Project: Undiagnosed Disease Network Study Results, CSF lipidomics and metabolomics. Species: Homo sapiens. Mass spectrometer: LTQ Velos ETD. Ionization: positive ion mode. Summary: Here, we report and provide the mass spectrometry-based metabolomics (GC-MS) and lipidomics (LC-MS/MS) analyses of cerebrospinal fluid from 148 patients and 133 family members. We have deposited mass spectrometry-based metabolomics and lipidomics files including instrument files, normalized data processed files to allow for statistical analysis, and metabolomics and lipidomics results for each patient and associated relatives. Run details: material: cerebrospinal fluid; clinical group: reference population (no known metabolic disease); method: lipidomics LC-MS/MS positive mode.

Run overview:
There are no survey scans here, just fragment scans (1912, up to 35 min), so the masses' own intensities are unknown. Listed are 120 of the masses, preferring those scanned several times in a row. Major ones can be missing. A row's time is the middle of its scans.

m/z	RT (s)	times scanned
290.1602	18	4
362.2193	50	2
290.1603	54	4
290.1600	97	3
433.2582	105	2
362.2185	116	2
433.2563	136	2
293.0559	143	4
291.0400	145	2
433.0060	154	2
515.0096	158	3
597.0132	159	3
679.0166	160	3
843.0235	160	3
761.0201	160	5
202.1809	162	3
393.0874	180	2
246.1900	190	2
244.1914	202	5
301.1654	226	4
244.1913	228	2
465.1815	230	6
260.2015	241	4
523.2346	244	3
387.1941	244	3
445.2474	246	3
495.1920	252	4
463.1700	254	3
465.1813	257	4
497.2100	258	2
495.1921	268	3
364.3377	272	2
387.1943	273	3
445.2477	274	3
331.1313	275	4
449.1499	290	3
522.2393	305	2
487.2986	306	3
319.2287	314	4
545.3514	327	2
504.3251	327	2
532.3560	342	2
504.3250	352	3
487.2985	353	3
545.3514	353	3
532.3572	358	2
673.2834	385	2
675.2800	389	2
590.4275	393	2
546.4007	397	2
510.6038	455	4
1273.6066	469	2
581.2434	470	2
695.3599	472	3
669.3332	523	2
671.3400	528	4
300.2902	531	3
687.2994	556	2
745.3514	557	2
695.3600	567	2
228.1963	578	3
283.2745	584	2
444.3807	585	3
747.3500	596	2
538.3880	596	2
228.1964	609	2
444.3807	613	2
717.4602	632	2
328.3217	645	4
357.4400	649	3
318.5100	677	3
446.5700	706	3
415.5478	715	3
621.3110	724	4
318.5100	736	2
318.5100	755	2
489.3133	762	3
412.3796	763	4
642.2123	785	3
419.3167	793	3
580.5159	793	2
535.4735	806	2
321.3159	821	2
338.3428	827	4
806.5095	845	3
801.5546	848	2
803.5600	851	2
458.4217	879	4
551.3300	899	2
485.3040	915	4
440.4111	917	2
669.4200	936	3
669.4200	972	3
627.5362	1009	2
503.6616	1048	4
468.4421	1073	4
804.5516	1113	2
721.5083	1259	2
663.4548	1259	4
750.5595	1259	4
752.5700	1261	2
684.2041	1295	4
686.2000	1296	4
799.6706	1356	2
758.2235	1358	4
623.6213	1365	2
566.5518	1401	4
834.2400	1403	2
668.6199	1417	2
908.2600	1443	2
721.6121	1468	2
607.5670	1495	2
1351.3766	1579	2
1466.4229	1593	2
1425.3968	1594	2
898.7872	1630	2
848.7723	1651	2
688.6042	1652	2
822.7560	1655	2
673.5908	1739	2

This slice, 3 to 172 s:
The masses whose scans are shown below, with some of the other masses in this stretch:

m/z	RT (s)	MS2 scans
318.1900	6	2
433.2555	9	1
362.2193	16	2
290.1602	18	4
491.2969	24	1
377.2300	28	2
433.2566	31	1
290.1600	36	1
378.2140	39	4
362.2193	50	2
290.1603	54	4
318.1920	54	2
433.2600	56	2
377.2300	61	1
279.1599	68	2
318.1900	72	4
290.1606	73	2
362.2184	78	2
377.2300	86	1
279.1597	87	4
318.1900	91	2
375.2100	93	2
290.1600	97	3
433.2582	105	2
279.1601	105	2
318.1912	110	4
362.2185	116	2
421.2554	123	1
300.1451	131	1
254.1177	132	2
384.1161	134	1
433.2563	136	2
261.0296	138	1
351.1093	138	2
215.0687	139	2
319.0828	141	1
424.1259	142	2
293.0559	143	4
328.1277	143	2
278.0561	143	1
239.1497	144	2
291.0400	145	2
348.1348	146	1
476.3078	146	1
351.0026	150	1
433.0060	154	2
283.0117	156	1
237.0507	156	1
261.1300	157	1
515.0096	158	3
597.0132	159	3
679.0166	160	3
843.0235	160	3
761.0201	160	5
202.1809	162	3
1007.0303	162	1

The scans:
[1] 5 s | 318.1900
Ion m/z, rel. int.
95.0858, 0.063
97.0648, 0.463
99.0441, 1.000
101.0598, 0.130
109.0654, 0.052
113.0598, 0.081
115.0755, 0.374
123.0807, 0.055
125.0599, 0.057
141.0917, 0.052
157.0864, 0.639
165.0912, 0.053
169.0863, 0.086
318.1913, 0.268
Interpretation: Ion C15H28NO6+, likely [M+NH4]+ of C15H24O6; structure open.
Peak assignments:
  318.1913 precursor
  169.0863 C9H13O3+
  165.0912 C10H13O2+
  157.0864 C8H13O3+
  141.0917 C8H13O2+
  125.0599 C7H9O2+
  123.0807 C8H11O+
  115.0755 C6H11O2+
  113.0598 C6H9O2+
  109.0654 C7H9O+
  101.0598 C5H9O2+
  99.0441 C5H7O2+
  97.0648 C6H9O+
  95.0858 C7H11+

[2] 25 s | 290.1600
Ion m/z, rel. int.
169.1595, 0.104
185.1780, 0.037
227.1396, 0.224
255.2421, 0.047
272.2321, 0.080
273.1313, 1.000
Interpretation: The ion is C13H24NO6+. A better scan would help confirm this.

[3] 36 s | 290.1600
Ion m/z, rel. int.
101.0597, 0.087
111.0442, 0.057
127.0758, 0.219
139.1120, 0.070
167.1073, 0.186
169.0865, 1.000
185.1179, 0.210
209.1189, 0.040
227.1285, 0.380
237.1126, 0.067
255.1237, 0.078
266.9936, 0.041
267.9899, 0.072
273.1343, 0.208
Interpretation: The ion is C13H24NO6+.
Peak assignments:
  273.1343 C13H21O6+ (NH3 lost)
  255.1237 C13H19O5+ (H2O + NH3 lost)
  237.1126 C13H17O4+ (2 H2O + NH3 lost)
  227.1285 C12H19O4+ (CH5NO2 lost)
  185.1179 C10H17O3+
  169.0865 C9H13O3+
  167.1073 C10H15O2+
  139.1120 C9H15O+
  127.0758 C7H11O2+
  111.0442 C6H7O2+
  101.0597 C5H9O2+

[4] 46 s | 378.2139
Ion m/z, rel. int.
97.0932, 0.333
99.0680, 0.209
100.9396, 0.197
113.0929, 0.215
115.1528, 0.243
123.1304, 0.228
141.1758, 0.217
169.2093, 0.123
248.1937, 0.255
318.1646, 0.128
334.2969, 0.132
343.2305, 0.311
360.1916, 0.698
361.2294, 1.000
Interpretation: No formula scored well. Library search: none.

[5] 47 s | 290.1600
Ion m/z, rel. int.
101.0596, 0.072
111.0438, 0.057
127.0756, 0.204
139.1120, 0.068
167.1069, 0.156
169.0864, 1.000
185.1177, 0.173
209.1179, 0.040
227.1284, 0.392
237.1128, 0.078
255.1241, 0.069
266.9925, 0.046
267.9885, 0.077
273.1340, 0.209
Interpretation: The ion is C13H24NO6+.
Peak assignments:
  273.1340 C13H21O6+ (NH3 lost)
  255.1241 C13H19O5+ (H2O + NH3 lost)
  237.1128 C13H17O4+ (2 H2O + NH3 lost)
  227.1284 C12H19O4+ (CH5NO2 lost)
  185.1177 C10H17O3+
  169.0864 C9H13O3+
  167.1069 C10H15O2+
  139.1120 C9H15O+
  127.0756 C7H11O2+
  111.0438 C6H7O2+
  101.0596 C5H9O2+

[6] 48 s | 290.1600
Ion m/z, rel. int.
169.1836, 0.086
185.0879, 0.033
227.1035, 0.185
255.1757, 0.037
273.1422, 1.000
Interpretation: The ion is C13H24NO6+. A better scan would help confirm this. Much of the strong signal is not assigned to this ion.

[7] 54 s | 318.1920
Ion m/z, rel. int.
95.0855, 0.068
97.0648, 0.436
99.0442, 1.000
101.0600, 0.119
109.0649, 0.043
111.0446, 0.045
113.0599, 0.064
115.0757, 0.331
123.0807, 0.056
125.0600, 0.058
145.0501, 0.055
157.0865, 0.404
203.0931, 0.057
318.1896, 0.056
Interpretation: Ion C15H28NO6+, likely [M+NH4]+ of C15H24O6; structure open.
Peak assignments:
  318.1896 precursor
  157.0865 C8H13O3+
  145.0501 C6H9O4+
  125.0600 C7H9O2+
  123.0807 C8H11O+
  115.0757 C6H11O2+
  113.0599 C6H9O2+
  111.0446 C6H7O2+
  109.0649 C7H9O+
  101.0600 C5H9O2+
  99.0442 C5H7O2+
  97.0648 C6H9O+
  95.0855 C7H11+

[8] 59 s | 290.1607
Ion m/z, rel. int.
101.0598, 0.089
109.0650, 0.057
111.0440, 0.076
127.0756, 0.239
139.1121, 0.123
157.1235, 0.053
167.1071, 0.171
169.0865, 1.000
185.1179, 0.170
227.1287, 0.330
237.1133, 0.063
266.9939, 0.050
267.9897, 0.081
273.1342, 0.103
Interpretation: The ion is C13H24NO6+.
Peak assignments:
  273.1342 C13H21O6+ (NH3 lost)
  237.1133 C13H17O4+ (2 H2O + NH3 lost)
  227.1287 C12H19O4+ (CH5NO2 lost)
  185.1179 C10H17O3+
  169.0865 C9H13O3+
  167.1071 C10H15O2+
  157.1235 C9H17O2+
  139.1121 C9H15O+
  127.0756 C7H11O2+
  111.0440 C6H7O2+
  109.0650 C7H9O+
  101.0598 C5H9O2+

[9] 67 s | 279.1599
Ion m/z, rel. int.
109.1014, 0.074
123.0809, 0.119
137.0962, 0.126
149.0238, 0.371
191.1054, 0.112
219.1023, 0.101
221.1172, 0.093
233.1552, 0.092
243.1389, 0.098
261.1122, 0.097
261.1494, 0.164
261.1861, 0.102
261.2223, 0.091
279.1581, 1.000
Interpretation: Ion C16H23O4+, likely [M+H]+ of C16H22O4; structure open.
Ranked candidates for C16H22O4 [M+H]+:
  Dibutyl phthalate, CCCCOC(=O)c1ccccc1C(=O)OCCCC, p=0.17
  Octyl hydrogen phthalate, CCCCCCCCOC(=O)c1ccccc1C(=O)O, p=0.04
  something else, p=0.79
Peak assignments:
  279.1581 precursor
  261.1494 C16H21O3+ (H2O lost)
  243.1389 C16H19O2+ (2 H2O lost)
  233.1552 C15H21O2+ (CH2O2 lost)
  221.1172 C13H17O3+ (C3H6O lost)
  219.1023 C13H15O3+ (C3H8O lost)
  149.0238 C8H5O3+
  137.0962 C9H13O+
  123.0809 C8H11O+
  109.1014 C8H13+

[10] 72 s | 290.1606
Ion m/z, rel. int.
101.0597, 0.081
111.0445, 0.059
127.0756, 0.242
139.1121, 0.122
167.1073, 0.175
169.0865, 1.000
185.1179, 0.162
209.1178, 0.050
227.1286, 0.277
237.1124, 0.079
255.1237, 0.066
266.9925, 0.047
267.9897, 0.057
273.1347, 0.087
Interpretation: The ion is C13H24NO6+.
Peak assignments:
  273.1347 C13H21O6+ (NH3 lost)
  255.1237 C13H19O5+ (H2O + NH3 lost)
  237.1124 C13H17O4+ (2 H2O + NH3 lost)
  227.1286 C12H19O4+ (CH5NO2 lost)
  209.1178 C12H17O3+
  185.1179 C10H17O3+
  169.0865 C9H13O3+
  167.1073 C10H15O2+
  139.1121 C9H15O+
  127.0756 C7H11O2+
  111.0445 C6H7O2+
  101.0597 C5H9O2+

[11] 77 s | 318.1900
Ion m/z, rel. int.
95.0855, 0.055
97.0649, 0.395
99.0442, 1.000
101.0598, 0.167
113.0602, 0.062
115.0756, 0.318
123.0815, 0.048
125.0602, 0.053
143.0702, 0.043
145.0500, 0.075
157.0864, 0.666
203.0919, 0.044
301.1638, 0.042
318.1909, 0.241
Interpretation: Ion C15H28NO6+, likely [M+NH4]+ of C15H24O6; structure open.
Peak assignments:
  318.1909 precursor
  203.0919 C9H15O5+
  157.0864 C8H13O3+
  145.0500 C6H9O4+
  143.0702 C7H11O3+
  125.0602 C7H9O2+
  123.0815 C8H11O+
  115.0756 C6H11O2+
  113.0602 C6H9O2+
  101.0598 C5H9O2+
  99.0442 C5H7O2+
  97.0649 C6H9O+
  95.0855 C7H11+

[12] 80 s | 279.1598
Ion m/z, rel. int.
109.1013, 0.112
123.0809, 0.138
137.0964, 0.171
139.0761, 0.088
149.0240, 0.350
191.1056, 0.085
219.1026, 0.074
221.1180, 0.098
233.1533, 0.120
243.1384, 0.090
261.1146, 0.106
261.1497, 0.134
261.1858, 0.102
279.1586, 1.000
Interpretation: The ion is C16H23O4+.
Ranked candidates for C16H22O4 [M+H]+:
  CC12CC3OC(=O)C4(C)CCCC(C)(C1CC(=O)O2)C34, p=0.04
  Dibutyl phthalate, CCCCOC(=O)c1ccccc1C(=O)OCCCC, p=0.04
  COC1C=C(CCC2(C)C(C)=CC(=O)CC2C)C(=O)O1, p=0.03
  something else, p=0.89
Peak assignments:
  279.1586 precursor
  261.1497 C16H21O3+ (H2O lost)
  243.1384 C16H19O2+ (2 H2O lost)
  221.1180 C13H17O3+ (C3H6O lost)
  219.1026 C13H15O3+ (C3H8O lost)
  149.0240 C8H5O3+
  139.0761 C8H11O2+
  137.0964 C9H13O+
  123.0809 C8H11O+
  109.1013 C8H13+

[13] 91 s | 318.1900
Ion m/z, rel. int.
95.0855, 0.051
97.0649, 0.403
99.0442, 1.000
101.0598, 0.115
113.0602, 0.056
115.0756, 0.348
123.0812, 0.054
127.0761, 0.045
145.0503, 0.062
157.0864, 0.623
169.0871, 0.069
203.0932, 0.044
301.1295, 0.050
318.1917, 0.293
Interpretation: Ion C15H28NO6+, likely [M+NH4]+ of C15H24O6; structure open.
Peak assignments:
  318.1917 precursor
  169.0871 C9H13O3+
  157.0864 C8H13O3+
  145.0503 C6H9O4+
  127.0761 C7H11O2+
  123.0812 C8H11O+
  115.0756 C6H11O2+
  113.0602 C6H9O2+
  101.0598 C5H9O2+
  99.0442 C5H7O2+
  97.0649 C6H9O+
  95.0855 C7H11+

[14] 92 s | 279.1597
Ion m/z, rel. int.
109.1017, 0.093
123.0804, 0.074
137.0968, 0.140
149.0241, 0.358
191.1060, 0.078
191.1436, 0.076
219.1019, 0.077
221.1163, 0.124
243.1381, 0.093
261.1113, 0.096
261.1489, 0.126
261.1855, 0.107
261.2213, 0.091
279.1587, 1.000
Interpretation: Ion C16H23O4+, likely [M+H]+ of C16H22O4; structure open.
Peak assignments:
  279.1587 precursor
  261.1489 C16H21O3+ (H2O lost)
  243.1381 C16H19O2+ (2 H2O lost)
  219.1019 C13H15O3+ (C3H8O lost)
  191.1436 C13H19O+ (C3H4O3 lost)
  149.0241 C8H5O3+
  137.0968 C9H13O+
  123.0804 C8H11O+
  109.1017 C8H13+

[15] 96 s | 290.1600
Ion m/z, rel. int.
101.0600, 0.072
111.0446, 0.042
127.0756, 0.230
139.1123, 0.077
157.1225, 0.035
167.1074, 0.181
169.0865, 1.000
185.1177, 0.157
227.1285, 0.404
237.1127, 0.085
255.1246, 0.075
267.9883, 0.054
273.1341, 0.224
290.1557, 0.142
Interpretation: Ion C13H24NO6+, likely [M+NH4]+ of C13H20O6; structure open.
Ranked candidates for C13H20O6 [M+NH4]+:
  6,8-dioxotridecanedioic acid, O=C(O)CCCCC(=O)CC(=O)CCCCC(=O)O, p=0.05
  CCC1CC(=O)OC(C)CC(=O)OC(C)CC(=O)O1, p=0.03
  CC(C)(CC(=O)CC(=O)CC(C)(C)C(=O)O)C(=O)O (in silico), p=0.03
  something else, p=0.89
Peak assignments:
  273.1341 C13H21O6+ (NH3 lost)
  237.1127 C13H17O4+ (2 H2O + NH3 lost)
  227.1285 C12H19O4+ (CH5NO2 lost)
  185.1177 C10H17O3+
  169.0865 C9H13O3+
  167.1074 C10H15O2+
  139.1123 C9H15O+
  127.0756 C7H11O2+
  111.0446 C6H7O2+
  101.0600 C5H9O2+

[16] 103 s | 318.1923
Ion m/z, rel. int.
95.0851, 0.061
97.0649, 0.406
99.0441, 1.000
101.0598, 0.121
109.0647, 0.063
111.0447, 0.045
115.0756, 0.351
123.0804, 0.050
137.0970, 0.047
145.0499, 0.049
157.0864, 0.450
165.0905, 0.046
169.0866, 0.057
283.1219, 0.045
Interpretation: Ion C15H28NO6+, likely [M+NH4]+ of C15H24O6; structure open.
Peak assignments:
  169.0866 C9H13O3+
  157.0864 C8H13O3+
  145.0499 C6H9O4+
  137.0970 C9H13O+
  123.0804 C8H11O+
  115.0756 C6H11O2+
  111.0447 C6H7O2+
  109.0647 C7H9O+
  101.0598 C5H9O2+
  99.0441 C5H7O2+
  97.0649 C6H9O+
  95.0851 C7H11+

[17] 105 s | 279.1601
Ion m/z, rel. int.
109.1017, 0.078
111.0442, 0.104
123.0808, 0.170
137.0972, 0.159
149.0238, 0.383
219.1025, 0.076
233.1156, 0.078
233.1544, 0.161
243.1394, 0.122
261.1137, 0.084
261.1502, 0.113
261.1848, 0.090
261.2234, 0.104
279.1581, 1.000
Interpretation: The ion is C16H23O4+.
Peak assignments:
  279.1581 precursor
  261.1502 C16H21O3+ (H2O lost)
  243.1394 C16H19O2+ (2 H2O lost)
  233.1544 C15H21O2+ (CH2O2 lost)
  219.1025 C13H15O3+ (C3H8O lost)
  149.0238 C8H5O3+
  137.0972 C9H13O+
  123.0808 C8H11O+
  111.0442 C6H7O2+
  109.1017 C8H13+

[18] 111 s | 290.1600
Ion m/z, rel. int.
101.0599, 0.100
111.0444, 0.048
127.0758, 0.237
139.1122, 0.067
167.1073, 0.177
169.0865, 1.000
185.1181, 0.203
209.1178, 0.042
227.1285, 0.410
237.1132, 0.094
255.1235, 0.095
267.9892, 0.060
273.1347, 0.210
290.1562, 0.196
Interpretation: The ion is C13H24NO6+.
Peak assignments:
  273.1347 C13H21O6+ (NH3 lost)
  255.1235 C13H19O5+ (H2O + NH3 lost)
  237.1132 C13H17O4+ (2 H2O + NH3 lost)
  227.1285 C12H19O4+ (CH5NO2 lost)
  209.1178 C12H17O3+
  185.1181 C10H17O3+
  169.0865 C9H13O3+
  167.1073 C10H15O2+
  139.1122 C9H15O+
  127.0758 C7H11O2+
  111.0444 C6H7O2+
  101.0599 C5H9O2+

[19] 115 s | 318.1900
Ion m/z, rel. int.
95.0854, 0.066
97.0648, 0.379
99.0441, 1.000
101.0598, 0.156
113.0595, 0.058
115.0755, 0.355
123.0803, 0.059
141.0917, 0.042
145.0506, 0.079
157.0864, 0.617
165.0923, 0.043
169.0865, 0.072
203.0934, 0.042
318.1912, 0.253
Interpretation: Ion C15H28NO6+, likely [M+NH4]+ of C15H24O6; structure open.
Peak assignments:
  318.1912 precursor
  169.0865 C9H13O3+
  165.0923 C10H13O2+
  157.0864 C8H13O3+
  145.0506 C6H9O4+
  141.0917 C8H13O2+
  123.0803 C8H11O+
  115.0755 C6H11O2+
  113.0595 C6H9O2+
  101.0598 C5H9O2+
  99.0441 C5H7O2+
  97.0648 C6H9O+
  95.0854 C7H11+

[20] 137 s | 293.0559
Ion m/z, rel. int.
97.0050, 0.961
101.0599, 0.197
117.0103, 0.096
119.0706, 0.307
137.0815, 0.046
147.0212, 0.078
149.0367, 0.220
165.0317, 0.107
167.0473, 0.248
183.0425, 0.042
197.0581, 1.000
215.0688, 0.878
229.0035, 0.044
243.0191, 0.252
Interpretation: Low-mass fragments fit 119.0706 C5H11O3+, 101.0599 C5H9O2+. Candidate ion formulas, none certain: C7H19O8P2+, score 0.26; C12H15NaO5P+, score 0.10. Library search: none.

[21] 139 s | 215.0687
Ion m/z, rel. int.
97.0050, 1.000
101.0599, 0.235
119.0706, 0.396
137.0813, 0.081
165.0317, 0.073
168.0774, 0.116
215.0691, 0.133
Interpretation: Tentative composition C6H16O6P+. Likely class: Organic phosphonic acids and derivatives.
Peak assignments:
  215.0691 precursor
  165.0317 C5H10O4P+
  119.0706 C5H11O3+ (CH5O3P lost)
  101.0599 C5H9O2+
  97.0050 CH6O3P+

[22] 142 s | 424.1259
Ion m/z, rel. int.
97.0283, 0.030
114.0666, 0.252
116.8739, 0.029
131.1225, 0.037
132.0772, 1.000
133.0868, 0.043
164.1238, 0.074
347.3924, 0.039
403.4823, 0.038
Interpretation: Low-mass fragments fit 114.0666 C4H8N3O+. Candidate ion formulas, none certain: C20H18N5O6+, score 0.31. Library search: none.

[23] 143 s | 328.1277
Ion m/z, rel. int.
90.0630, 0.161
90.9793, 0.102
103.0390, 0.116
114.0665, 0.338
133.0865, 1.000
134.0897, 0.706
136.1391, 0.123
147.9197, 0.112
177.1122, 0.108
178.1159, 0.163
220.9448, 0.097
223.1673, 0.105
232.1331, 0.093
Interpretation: Low-mass fragments fit 133.0865 C6H13O3+, 114.0665 C4H8N3O+, 103.0390 C4H7O3+. Often a marker: 133.0865 (polyethylene glycol unit); isomers are possible. No formula scored well. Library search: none.

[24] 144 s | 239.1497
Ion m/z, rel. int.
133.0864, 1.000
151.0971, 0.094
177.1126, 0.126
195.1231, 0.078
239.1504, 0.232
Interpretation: C10H22O6, seen as [M+H]+; assigned to pentaethylene glycol, OCCOCCOCCOCCOCCO. Likely class: Organooxygen compounds.
Ranked candidates for C10H22O6 [M+H]+:
  pentaethylene glycol, OCCOCCOCCOCCOCCO, p=0.93
  something else, p=0.07
Peak assignments:
  239.1504 precursor
  195.1231 C8H19O5+ (C2H4O lost)
  177.1126 C8H17O4+ (piece *CCOCCOCCOCCO)
  151.0971 C6H15O4+ (piece *OCCOCCOCCO)
  133.0864 C6H13O3+ (piece *CCOCCOCCO)

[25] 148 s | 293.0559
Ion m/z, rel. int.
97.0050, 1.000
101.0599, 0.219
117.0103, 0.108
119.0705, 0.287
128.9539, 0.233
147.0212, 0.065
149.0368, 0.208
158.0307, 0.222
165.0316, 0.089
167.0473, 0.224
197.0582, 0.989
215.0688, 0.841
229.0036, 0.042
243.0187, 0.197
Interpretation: Tentative composition C7H19O8P2+. Another ion of the same compound would help confirm this.
Peak assignments:
  243.0187 C6H13O6P2+
  229.0036 C5H11O6P2+
  197.0582 C6H14O5P+ (CH5O3P lost)
  167.0473 C5H12O4P+
  165.0316 C5H10O4P+
  149.0368 C5H10O3P+
  147.0212 C5H8O3P+
  119.0705 C5H11O3+
  101.0599 C5H9O2+
  97.0050 CH6O3P+

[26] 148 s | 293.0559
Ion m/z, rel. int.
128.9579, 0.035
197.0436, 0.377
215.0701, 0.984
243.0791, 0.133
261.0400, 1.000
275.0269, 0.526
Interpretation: Tentative composition C7H19O8P2+. Another ion of the same compound would help confirm this. Much of the strong signal is not assigned to this ion.

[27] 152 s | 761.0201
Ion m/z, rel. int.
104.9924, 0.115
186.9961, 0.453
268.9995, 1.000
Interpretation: Likely salt cluster ion: C18H27O18Na10+.

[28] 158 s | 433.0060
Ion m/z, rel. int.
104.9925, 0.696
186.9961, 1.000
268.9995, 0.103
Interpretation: Likely salt cluster ion: C10H15O10Na6+.

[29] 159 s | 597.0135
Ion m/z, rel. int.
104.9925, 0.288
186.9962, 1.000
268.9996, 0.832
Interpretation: Likely salt cluster ion: C14H21O14Na8+.

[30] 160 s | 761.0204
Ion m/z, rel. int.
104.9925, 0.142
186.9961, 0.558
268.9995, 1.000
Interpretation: Likely salt cluster ion: C18H27O18Na10+.

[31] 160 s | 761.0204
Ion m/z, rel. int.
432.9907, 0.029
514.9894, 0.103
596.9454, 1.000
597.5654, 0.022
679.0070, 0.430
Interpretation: Likely salt cluster ion: C18H27O18Na10+. A better scan would help confirm this.

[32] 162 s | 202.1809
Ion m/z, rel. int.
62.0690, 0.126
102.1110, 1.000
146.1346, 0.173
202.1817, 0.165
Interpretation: Tentative composition C11H24NO2+. Much of the strong signal is not assigned to this ion.

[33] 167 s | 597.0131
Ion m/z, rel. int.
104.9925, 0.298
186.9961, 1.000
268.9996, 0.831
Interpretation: Likely salt cluster ion: C14H21O14Na8+.

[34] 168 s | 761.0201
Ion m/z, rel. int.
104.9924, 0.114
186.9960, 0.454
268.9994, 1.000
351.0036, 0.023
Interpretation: Likely salt cluster ion: C18H27O18Na10+.

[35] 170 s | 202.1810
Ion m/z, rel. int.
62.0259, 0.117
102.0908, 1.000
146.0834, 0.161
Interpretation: The ion is C11H24NO2+. A better scan would help confirm this.
Ranked candidates for C11H23NO2 [M+H]+:
  4-Hydroxy-1-(2-hydroxyethyl)-2,2,6,6-tetramethylpiperidine, CC1(C)CC(O)CC(C)(C)N1CCO, p=0.10
  something else, p=0.90
Peak assignments:
  102.0908 C5H12NO+

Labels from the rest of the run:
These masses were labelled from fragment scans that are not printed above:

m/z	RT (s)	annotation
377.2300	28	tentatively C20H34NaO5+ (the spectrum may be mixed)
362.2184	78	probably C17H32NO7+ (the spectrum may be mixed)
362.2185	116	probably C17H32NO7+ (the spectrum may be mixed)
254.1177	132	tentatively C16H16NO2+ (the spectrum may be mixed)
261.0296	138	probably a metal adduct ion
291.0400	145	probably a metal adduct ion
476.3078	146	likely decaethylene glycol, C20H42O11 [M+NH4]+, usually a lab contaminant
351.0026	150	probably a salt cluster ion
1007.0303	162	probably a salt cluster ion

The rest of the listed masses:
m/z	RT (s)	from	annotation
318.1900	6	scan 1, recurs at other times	probably C15H24O6 [M+NH4]+ (perhaps background, or a peak's tail)
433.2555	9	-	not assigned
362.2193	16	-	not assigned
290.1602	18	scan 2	probably C13H24NO6+
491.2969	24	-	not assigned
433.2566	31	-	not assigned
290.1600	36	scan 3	C13H24NO6+
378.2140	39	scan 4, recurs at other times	not assigned (perhaps background, or a peak's tail)
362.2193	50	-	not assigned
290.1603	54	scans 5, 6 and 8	C13H24NO6+
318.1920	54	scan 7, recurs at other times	probably C15H24O6 [M+NH4]+ (perhaps background, or a peak's tail)
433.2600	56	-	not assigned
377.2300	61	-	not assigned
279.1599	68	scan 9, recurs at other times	probably C16H22O4 [M+H]+ (perhaps background, or a peak's tail)
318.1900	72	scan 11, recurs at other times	probably C15H24O6 [M+NH4]+ (perhaps background, or a peak's tail)
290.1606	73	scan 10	C13H24NO6+
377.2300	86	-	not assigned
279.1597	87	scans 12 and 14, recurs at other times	probably C16H22O4 [M+H]+ (perhaps background, or a peak's tail)
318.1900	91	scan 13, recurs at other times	probably C15H24O6 [M+NH4]+ (perhaps background, or a peak's tail)
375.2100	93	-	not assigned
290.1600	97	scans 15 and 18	probably C13H20O6 [M+NH4]+
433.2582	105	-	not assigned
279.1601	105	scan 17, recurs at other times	C16H23O4+ (perhaps background, or a peak's tail)
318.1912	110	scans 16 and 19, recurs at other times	probably C15H24O6 [M+NH4]+ (perhaps background, or a peak's tail)
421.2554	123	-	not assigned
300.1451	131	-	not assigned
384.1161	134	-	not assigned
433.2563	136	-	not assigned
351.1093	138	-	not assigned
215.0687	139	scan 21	tentatively C6H16O6P+
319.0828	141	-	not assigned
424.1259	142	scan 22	not assigned
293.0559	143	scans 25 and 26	tentatively C7H19O8P2+
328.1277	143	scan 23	not assigned
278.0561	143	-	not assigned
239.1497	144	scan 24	pentaethylene glycol, C10H22O6 [M+H]+, usually a lab contaminant
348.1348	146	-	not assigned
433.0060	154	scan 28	probably a salt cluster ion
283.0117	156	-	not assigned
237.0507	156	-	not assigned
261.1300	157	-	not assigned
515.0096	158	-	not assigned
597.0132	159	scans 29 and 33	probably a salt cluster ion
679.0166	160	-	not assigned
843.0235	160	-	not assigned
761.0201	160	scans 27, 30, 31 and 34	probably a salt cluster ion
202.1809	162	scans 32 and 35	tentatively C11H24NO2+ (the spectrum may be mixed)